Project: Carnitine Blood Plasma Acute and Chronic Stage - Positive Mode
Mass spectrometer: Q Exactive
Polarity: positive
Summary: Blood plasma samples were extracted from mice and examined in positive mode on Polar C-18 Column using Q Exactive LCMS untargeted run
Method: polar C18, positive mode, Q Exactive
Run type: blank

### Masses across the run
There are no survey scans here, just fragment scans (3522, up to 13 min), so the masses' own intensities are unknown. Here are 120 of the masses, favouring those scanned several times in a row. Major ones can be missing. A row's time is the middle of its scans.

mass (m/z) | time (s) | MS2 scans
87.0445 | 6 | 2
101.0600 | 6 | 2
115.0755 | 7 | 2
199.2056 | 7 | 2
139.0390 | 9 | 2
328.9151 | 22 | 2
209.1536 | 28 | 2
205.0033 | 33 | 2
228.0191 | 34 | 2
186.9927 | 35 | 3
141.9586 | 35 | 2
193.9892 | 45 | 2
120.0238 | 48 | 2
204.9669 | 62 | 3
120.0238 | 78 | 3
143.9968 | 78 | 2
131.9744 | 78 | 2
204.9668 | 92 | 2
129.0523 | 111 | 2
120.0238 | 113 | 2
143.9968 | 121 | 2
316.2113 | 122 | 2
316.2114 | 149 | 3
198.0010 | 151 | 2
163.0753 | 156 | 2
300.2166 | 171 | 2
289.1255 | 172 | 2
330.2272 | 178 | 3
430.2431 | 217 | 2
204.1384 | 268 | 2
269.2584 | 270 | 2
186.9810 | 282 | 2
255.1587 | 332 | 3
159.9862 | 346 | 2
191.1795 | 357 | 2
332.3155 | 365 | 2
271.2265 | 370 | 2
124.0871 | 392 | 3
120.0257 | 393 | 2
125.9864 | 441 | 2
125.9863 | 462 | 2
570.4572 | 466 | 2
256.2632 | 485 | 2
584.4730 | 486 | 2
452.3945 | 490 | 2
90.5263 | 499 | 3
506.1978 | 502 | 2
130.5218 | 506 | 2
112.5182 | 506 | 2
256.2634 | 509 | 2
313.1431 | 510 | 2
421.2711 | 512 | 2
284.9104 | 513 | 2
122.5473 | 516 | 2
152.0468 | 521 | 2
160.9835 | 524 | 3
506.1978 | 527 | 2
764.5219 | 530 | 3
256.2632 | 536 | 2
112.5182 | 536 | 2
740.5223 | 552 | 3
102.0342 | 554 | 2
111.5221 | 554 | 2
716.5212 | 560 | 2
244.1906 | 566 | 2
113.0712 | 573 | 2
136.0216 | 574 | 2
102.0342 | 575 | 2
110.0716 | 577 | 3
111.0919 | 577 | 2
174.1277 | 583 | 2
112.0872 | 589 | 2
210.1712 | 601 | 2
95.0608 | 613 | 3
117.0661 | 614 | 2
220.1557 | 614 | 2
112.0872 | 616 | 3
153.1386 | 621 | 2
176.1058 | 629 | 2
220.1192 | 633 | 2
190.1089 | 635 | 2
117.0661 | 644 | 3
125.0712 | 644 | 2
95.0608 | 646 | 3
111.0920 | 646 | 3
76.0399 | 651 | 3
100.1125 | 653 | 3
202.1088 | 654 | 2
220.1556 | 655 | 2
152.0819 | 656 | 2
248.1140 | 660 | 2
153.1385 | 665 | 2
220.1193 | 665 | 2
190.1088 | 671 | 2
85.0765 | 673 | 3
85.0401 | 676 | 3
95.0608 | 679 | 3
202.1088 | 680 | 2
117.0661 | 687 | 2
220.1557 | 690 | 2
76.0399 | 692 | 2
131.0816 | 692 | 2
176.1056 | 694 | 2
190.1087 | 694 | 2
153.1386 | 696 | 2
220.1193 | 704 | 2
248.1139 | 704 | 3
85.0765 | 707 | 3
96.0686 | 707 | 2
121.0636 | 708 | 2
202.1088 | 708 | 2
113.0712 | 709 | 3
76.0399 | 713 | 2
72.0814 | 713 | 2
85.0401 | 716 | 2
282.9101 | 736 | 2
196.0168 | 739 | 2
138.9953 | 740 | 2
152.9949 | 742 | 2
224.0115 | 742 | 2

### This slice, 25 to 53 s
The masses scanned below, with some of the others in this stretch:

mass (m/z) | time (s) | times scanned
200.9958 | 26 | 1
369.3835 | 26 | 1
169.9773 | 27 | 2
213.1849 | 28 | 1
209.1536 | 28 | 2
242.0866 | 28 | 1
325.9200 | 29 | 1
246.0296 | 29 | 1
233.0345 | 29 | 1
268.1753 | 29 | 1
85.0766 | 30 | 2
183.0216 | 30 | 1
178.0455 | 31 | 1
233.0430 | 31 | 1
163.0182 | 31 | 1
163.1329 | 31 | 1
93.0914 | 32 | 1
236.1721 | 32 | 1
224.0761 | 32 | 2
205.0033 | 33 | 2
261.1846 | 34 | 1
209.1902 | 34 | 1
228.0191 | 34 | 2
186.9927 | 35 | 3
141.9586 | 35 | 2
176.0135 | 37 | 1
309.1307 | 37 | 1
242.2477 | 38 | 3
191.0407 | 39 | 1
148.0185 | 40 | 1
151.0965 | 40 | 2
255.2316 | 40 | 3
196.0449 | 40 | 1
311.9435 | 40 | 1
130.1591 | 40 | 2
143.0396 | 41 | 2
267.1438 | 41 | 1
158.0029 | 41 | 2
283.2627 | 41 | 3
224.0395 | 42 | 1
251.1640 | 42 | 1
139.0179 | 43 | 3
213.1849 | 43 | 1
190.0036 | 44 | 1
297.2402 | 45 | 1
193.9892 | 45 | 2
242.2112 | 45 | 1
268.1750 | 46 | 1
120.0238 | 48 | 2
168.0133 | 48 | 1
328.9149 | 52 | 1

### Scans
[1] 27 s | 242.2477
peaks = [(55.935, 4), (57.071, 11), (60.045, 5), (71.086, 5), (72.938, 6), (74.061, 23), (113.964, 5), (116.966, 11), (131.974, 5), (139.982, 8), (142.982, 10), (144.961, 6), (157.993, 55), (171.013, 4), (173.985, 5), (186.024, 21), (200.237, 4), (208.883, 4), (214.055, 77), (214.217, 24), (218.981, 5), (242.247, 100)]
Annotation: Neutral losses: C2H4 to 214.217. Fragments: 214.217 C13H28NO+, 74.061 C3H8NO+, 60.045 C2H6NO+, 57.071 C4H9+. Best ion formula, uncertain: C15H32NO+.

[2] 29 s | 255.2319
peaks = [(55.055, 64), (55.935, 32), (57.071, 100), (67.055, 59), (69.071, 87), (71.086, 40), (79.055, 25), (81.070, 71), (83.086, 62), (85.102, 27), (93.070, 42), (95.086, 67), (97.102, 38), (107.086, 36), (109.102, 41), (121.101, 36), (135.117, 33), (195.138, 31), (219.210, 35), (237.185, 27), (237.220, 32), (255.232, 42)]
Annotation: Assigned ions: 69.071 C5H9+, 57.071 C4H9+. Composition C16H31O2+; not identified further. (p = 1.00) Likely class: Fatty Acyls.

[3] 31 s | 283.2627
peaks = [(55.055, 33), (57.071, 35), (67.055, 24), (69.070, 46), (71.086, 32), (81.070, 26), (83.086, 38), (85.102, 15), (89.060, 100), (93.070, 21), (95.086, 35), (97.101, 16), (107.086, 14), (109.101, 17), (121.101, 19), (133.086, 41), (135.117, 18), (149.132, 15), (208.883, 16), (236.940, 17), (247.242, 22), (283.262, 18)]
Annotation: Peaks explained: 95.086 C7H11+, 83.086 C6H11+, 71.086 C5H11+, 69.070 C5H9+, 57.071 C4H9+, 55.055 C4H7+. Composition C18H35O2+; not identified further. (p = 1.00)

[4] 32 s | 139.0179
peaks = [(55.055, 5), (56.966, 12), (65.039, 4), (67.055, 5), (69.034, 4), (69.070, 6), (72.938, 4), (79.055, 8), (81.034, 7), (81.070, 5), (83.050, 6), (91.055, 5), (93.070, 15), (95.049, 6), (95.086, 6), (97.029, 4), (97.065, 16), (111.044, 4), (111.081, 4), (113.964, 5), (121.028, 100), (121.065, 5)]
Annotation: Reads as inorganic or metal-containing ion. A better scan would help confirm this. (p = 0.78)

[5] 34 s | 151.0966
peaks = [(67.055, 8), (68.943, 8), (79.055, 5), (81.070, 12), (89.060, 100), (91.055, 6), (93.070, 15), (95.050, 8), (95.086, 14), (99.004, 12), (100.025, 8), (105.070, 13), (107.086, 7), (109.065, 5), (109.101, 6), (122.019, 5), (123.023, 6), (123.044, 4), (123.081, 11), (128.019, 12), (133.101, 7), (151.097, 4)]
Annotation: Peaks explained: 89.060 C4H9O2+, 67.055 C5H7+. C6H15O4+; most likely C6H14O4 as [M+H]+. No structure assigned. (p = 0.90).
Possible structures for C6H14O4 [M+H]+ (probability): 0.33 Triethylene glycol, OCCOCCOCCO; 0.67 other

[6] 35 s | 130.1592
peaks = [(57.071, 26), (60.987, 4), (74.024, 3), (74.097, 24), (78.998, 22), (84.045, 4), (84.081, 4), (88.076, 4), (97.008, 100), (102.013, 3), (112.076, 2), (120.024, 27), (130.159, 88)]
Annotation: Neutral losses: C4H8 to 74.097. Fragments: 74.097 C4H12N+, 57.071 C4H9+. Best ion formula, uncertain: C8H20N+. Much of the strong signal is not assigned to this ion.

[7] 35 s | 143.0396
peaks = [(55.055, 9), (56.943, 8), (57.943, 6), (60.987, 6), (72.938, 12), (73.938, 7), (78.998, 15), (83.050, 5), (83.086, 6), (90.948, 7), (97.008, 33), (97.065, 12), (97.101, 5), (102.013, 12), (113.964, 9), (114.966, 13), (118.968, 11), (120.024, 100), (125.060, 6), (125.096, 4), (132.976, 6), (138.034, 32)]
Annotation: Small ions: 97.065 C6H9O+, 55.055 C4H7+.

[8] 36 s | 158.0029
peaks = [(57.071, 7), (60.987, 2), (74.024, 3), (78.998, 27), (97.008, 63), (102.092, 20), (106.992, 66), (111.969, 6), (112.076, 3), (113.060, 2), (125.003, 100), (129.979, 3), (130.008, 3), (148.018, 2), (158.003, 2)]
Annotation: Unassigned.

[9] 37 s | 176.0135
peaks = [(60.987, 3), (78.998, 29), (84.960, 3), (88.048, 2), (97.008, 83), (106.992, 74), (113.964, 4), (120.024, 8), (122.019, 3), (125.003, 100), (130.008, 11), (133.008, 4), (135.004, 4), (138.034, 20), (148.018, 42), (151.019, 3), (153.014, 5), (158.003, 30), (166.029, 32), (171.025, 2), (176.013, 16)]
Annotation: Neutral losses: H2O to 158.003, CO to 148.018, CH2O2 to 130.008.

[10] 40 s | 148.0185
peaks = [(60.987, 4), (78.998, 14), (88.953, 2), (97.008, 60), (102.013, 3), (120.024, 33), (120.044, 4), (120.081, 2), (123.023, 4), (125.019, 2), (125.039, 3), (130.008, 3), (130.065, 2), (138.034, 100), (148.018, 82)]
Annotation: Reads as metal adduct ion. (p = 0.64)

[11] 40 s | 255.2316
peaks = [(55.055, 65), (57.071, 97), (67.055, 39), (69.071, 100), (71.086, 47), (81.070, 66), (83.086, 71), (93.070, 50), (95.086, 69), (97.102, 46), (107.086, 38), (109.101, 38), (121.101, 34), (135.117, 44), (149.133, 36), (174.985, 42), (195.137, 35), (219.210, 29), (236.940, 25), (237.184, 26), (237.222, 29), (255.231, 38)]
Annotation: Fragment formulas: 69.071 C5H9+, 57.071 C4H9+. Composition C16H31O2+; not identified further. (p = 1.00)

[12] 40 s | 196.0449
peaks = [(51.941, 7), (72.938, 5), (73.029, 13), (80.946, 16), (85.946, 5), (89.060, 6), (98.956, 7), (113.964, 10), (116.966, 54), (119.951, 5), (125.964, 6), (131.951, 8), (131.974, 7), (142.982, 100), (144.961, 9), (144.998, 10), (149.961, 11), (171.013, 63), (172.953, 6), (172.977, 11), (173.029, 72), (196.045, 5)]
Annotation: Unassigned.

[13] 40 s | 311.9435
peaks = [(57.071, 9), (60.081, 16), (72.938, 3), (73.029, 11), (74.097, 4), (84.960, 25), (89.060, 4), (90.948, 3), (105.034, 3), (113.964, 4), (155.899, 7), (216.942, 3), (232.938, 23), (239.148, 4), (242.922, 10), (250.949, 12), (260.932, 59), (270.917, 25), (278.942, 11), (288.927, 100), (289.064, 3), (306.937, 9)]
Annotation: Reads as inorganic or metal-containing ion. (p = 0.80)

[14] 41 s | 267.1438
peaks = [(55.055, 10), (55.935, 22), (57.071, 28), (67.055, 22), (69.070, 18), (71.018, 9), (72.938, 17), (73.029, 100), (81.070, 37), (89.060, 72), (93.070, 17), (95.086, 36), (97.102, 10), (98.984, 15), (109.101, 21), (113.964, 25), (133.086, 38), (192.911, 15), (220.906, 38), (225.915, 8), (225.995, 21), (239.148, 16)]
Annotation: Neutral losses: CO to 239.148. Fragment formulas: 133.086 C6H13O3+, 89.060 C4H9O2+, 81.070 C6H9+, 73.029 C3H5O2+. C11H23O7+; most likely C11H22O7 as [M+H]+. No structure assigned. (p = 0.78).
Possible structures for C11H22O7 [M+H]+ (probability): 0.20 O=COCCOCCOCCOCCOCCO (in silico); 0.80 other

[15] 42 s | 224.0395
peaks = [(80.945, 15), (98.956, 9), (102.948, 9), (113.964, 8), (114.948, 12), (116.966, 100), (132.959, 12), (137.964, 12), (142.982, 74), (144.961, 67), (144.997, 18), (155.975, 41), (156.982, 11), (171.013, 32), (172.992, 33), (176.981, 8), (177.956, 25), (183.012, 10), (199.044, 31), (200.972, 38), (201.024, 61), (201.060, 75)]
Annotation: Reads as inorganic or metal-containing ion. (p = 0.80)

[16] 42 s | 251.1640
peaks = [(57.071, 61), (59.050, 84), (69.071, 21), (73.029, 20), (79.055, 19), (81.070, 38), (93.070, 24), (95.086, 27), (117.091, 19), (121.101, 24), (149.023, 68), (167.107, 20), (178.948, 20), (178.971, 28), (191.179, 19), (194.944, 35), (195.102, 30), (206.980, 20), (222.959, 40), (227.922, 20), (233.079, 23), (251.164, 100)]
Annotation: Assigned product ions: 195.102 C11H15O3+, 81.070 C6H9+, 59.050 C3H7O+, 57.071 C4H9+. Composition C15H23O3+; not identified further. (p = 0.99)

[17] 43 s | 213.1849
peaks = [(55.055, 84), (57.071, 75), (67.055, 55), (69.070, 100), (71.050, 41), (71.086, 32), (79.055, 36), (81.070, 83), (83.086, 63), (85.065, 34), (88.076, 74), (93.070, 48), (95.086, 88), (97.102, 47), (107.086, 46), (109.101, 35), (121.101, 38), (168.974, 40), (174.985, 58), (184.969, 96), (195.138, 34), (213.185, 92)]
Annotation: C13H25O2+; most likely C13H24O2 as [M+H]+. No structure assigned. (p = 0.84)

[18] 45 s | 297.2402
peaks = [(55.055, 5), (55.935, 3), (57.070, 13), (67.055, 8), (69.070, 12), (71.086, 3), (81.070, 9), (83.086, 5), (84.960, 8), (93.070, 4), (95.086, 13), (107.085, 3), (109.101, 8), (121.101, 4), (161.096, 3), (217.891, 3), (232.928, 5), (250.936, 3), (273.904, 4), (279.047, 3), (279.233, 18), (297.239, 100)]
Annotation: Small ions: 95.086 C7H11+, 81.070 C6H9+, 69.070 C5H9+, 67.055 C5H7+, 57.070 C4H9+.

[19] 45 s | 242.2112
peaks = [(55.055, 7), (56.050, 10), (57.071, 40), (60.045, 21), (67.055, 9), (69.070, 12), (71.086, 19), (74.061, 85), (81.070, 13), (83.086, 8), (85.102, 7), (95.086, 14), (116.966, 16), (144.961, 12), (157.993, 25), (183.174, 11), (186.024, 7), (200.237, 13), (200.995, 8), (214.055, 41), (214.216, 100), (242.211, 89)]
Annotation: Assigned ions: 214.216 C13H28NO+, 74.061 C3H8NO+, 60.045 C2H6NO+, 57.071 C4H9+. Composition C14H28NO2+; not identified further. (p = 0.97)

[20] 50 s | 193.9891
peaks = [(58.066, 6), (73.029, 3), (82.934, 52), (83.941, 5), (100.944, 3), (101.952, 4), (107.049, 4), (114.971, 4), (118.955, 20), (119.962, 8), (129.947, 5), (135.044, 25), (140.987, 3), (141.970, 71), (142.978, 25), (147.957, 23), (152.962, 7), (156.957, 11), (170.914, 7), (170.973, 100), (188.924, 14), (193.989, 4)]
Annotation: Reads as inorganic or metal-containing ion. (p = 0.80)

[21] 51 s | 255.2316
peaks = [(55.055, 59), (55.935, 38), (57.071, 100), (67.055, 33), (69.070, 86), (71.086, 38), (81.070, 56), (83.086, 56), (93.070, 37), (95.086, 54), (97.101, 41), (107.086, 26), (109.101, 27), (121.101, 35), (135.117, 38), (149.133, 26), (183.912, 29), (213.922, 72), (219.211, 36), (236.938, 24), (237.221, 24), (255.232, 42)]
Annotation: Composition C16H31O2+; not identified further. (p = 0.99)

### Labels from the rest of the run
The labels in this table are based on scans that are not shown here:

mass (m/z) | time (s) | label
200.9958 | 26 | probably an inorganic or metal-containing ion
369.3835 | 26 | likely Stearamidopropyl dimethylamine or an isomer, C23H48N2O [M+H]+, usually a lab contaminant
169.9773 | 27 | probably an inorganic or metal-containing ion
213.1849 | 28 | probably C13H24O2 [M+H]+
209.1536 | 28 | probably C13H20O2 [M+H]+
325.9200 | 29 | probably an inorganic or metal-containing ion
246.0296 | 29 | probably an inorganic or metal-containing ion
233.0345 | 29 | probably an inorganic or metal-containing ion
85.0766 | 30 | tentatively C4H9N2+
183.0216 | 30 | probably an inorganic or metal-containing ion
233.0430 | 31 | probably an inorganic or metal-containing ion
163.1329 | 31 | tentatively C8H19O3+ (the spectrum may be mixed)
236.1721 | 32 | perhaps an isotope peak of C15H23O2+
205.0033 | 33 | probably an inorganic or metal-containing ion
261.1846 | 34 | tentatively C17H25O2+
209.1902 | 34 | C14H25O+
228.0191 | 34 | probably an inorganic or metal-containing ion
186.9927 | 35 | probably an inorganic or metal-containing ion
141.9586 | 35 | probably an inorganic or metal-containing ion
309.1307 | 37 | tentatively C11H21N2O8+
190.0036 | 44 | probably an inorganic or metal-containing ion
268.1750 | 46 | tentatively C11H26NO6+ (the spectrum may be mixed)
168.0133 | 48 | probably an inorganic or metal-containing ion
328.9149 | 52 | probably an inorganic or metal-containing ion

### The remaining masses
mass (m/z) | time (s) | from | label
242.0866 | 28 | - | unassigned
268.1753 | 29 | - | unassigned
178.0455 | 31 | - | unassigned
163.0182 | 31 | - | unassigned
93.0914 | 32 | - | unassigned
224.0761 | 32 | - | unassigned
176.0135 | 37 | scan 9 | unassigned
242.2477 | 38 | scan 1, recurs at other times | tentatively C15H32NO+ (perhaps background, or a peak's tail)
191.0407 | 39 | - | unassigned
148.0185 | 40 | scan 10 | probably a metal adduct ion
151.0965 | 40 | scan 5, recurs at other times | probably C6H14O4 [M+H]+ (perhaps background, or a peak's tail)
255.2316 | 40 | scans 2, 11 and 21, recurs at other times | C16H31O2+ (perhaps background, or a peak's tail)
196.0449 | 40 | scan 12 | unassigned
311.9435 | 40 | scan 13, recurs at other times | probably an inorganic or metal-containing ion (perhaps background, or a peak's tail)
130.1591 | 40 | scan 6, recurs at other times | tentatively C8H20N+ (the spectrum may be mixed) (perhaps background, or a peak's tail)
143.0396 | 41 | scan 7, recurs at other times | unassigned (perhaps background, or a peak's tail)
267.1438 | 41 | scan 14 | probably C11H22O7 [M+H]+
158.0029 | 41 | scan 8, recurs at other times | unassigned (perhaps background, or a peak's tail)
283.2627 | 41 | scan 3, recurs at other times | C18H35O2+ (perhaps background, or a peak's tail)
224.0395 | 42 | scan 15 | probably an inorganic or metal-containing ion
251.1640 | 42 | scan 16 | C15H23O3+
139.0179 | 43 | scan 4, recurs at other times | probably an inorganic or metal-containing ion (perhaps background, or a peak's tail)
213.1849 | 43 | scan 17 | probably C13H24O2 [M+H]+
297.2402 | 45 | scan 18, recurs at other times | unassigned (perhaps background, or a peak's tail)
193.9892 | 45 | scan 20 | probably an inorganic or metal-containing ion
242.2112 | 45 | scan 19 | C14H28NO2+
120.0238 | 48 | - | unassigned